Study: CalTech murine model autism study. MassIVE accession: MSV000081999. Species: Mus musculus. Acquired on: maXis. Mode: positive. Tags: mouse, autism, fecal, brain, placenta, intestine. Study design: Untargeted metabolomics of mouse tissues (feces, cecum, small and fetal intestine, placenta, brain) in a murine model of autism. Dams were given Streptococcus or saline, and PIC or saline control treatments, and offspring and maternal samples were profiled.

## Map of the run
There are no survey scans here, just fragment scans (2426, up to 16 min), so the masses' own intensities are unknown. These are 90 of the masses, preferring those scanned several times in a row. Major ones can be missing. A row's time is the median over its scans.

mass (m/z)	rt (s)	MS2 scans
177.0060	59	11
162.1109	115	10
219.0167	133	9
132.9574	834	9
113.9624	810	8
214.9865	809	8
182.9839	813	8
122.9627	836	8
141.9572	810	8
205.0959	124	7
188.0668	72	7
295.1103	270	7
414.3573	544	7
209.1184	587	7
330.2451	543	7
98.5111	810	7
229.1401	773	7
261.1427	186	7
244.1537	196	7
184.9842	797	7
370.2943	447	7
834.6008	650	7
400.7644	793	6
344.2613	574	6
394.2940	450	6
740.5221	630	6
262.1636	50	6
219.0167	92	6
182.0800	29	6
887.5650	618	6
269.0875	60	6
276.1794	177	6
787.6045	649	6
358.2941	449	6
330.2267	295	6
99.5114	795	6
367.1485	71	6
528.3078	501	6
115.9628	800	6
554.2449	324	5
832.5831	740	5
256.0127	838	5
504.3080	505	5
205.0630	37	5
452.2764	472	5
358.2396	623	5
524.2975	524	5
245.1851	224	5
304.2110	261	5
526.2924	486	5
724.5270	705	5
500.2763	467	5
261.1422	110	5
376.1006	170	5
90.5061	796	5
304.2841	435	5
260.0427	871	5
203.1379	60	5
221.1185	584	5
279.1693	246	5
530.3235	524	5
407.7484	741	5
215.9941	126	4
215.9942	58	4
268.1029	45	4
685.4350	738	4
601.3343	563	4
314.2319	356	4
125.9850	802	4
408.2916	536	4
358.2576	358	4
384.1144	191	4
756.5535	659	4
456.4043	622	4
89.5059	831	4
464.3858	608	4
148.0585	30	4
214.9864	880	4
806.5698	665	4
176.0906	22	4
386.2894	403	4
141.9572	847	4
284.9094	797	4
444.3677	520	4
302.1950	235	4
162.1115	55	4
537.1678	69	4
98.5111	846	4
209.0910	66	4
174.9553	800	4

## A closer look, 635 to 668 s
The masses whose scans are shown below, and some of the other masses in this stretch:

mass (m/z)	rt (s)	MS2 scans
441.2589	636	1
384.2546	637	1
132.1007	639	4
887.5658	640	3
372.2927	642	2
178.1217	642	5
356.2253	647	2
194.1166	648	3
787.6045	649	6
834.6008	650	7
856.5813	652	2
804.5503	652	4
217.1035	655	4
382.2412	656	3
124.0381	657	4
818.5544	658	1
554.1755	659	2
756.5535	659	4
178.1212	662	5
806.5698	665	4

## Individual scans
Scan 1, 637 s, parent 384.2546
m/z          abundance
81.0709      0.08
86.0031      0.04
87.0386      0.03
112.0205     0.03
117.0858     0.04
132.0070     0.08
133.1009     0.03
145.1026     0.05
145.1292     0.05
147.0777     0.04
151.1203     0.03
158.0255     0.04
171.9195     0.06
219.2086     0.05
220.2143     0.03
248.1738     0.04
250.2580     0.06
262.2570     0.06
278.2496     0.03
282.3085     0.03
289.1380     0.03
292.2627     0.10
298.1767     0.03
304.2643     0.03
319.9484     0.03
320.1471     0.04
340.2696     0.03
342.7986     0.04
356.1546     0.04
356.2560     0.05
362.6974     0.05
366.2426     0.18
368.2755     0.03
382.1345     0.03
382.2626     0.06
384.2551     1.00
Mass differences fit H2O to 366.2426. Small ions: 133.1009 C10H13+. Formula: undetermined. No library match.

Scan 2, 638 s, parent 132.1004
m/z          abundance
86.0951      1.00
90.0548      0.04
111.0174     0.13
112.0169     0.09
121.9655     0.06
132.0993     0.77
Mass differences fit CH2O2 to 86.0951. Small ions: 86.0951 C5H12N+. Formula: undetermined. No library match.

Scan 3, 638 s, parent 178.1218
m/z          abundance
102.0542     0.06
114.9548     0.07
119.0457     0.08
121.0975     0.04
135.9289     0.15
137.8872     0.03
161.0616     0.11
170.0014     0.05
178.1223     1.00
Composition C11H16NO+; not identified further. This scan alone may not settle the call.

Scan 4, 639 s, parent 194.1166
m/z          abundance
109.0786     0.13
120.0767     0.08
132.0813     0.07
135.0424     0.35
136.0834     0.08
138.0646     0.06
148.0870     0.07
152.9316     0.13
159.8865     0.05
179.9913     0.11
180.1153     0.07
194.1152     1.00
Ion formula probably C11H16NO2+.

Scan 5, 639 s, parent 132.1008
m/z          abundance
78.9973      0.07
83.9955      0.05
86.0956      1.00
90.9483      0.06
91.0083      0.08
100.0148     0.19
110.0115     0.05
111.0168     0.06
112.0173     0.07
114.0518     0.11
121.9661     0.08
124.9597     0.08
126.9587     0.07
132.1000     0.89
Ion C6H14NO2+, likely [M+H]+ of C6H13NO2; structure open. Estimated probability 0.91. Likely class: Carboxylic acids and derivatives. This scan alone may not settle the call.
Peak formulas, by exact mass: 86.0956: C5H12N+ loss of CH2O2; 132.1000: precursor
Ranked candidates for C6H13NO2 [M+H]+: 45% Leucine, CC(C)CC(N)C(=O)O; 9% Isoleucine, CCC(C)C(N)C(=O)O; 46% none of these

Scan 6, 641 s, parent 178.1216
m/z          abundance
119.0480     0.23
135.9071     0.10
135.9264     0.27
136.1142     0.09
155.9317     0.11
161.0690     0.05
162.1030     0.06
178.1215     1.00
Ion formula probably C11H16NO+. This scan alone may not settle the call.

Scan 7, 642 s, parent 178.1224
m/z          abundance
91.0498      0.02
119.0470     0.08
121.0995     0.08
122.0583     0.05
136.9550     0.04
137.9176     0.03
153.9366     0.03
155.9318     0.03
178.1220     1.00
Ion C11H16NO+, likely [M+H]+ of C11H15NO; structure open.

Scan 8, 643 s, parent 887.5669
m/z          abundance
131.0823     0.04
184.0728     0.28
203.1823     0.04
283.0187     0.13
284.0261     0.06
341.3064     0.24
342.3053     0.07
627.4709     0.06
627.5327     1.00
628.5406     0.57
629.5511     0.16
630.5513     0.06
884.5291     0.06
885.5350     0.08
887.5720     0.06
A weak lead: PI 38:4, C47H83O13P, [M+H]+. Estimated probability 0.60.
Peak formulas, by exact mass: 283.0187: C8H12O9P+; 627.4709: C36H68O6P+; 627.5327: C41H71O4+; 628.5406: C41H72O4+•; 629.5511: C41H73O4+

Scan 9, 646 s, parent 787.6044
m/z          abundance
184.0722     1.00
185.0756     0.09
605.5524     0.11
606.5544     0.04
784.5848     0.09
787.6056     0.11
Composition C44H85NO8P+; not identified further. Estimated probability 0.95. Likely class: Glycerophospholipids. The selected precursor is its M+1 isotope peak.

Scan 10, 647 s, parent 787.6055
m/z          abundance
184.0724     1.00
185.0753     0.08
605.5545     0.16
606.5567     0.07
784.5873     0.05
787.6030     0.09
Ion formula probably C44H85NO8P+. The selected precursor is its M+1 isotope peak. Estimated probability 0.71.

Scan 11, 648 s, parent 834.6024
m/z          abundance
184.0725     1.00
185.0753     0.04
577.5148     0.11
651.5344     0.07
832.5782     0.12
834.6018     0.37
Ion C48H85NO8P+, likely [M+H]+ of C48H84NO8P; structure open. Estimated probability 0.94. Likely class: Glycerophospholipids.
Peak formulas, by exact mass: 184.0725: C5H15NO4P+; 577.5148: C37H69O4+; 834.6018: precursor

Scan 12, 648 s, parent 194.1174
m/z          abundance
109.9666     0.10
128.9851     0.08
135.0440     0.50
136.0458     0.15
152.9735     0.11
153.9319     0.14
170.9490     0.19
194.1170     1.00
Ion formula probably C11H16NO2+.

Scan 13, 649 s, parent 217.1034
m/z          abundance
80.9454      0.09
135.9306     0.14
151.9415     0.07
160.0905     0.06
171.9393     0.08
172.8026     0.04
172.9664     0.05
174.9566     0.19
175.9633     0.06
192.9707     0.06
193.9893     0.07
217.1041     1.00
Likely inorganic or metal-containing ion. This scan alone may not settle the call. Estimated probability 0.67.

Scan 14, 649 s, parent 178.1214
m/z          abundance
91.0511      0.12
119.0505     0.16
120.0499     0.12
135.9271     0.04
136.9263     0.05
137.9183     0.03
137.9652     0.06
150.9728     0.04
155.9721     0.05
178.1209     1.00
Ion formula probably C11H16NO+.

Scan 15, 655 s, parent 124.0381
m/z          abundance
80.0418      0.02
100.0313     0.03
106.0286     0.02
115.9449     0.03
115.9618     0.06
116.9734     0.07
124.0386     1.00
Ion formula probably C6H6NO2+. This scan alone may not settle the call.

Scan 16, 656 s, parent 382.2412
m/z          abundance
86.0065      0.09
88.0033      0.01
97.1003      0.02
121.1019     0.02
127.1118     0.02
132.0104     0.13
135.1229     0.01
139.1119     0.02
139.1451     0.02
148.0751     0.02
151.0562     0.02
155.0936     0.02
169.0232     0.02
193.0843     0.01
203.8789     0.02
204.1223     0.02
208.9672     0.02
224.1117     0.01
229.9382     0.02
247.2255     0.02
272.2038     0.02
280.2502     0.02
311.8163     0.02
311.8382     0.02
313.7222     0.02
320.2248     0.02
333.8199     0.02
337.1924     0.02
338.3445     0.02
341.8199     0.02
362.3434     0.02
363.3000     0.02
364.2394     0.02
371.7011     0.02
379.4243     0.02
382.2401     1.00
Small ions: 139.1119 C9H15O+, 127.1118 C8H15O+, 97.1003 C7H13+. Formula candidates: C21H36NO3S+ 0.13. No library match.

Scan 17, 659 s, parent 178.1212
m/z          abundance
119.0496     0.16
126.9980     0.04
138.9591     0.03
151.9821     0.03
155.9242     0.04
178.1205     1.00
Composition C11H16NO+; not identified further. This scan alone may not settle the call. Estimated probability 0.96.
Peak formulas, by exact mass: 119.0496: C8H7O+ loss of C3H9N; 178.1205: precursor

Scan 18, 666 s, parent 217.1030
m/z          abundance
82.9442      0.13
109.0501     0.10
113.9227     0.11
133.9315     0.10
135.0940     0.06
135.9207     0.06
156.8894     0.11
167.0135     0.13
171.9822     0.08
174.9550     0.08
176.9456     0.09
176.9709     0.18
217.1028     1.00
Likely inorganic or metal-containing ion. This scan alone may not settle the call. Estimated probability 0.53.

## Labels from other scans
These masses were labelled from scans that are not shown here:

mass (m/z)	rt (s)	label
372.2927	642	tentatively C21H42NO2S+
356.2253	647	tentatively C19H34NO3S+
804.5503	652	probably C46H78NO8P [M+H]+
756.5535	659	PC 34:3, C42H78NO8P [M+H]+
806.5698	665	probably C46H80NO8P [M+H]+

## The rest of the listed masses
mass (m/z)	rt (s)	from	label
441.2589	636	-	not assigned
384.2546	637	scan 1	not assigned
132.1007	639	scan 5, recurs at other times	probably C6H13NO2 [M+H]+ (perhaps background, or a peak's tail)
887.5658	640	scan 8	tentatively PI 38:4, C47H83O13P [M+H]+
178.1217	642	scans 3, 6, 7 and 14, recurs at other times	probably C11H15NO [M+H]+ (perhaps background, or a peak's tail)
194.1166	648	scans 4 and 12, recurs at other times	tentatively C11H16NO2+ (perhaps background, or a peak's tail)
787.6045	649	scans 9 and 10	perhaps an isotope peak of C44H85NO8P+
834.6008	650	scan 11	probably C48H84NO8P [M+H]+
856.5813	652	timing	probably [M+Na]+ of the molecule that gives 834.6008 (C48H84NO8P)
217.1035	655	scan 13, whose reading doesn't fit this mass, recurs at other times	not assigned (perhaps background, or a peak's tail)
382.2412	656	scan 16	not assigned
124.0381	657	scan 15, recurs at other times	tentatively C6H6NO2+ (perhaps background, or a peak's tail)
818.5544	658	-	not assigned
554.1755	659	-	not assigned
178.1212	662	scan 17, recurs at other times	probably C11H16NO+ (perhaps background, or a peak's tail)

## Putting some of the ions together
- At 650 s, 2 masses probably come from one molecule, C48H84NO8P: 834.6008 [M+H]+ and 856.5813 [M+Na]+.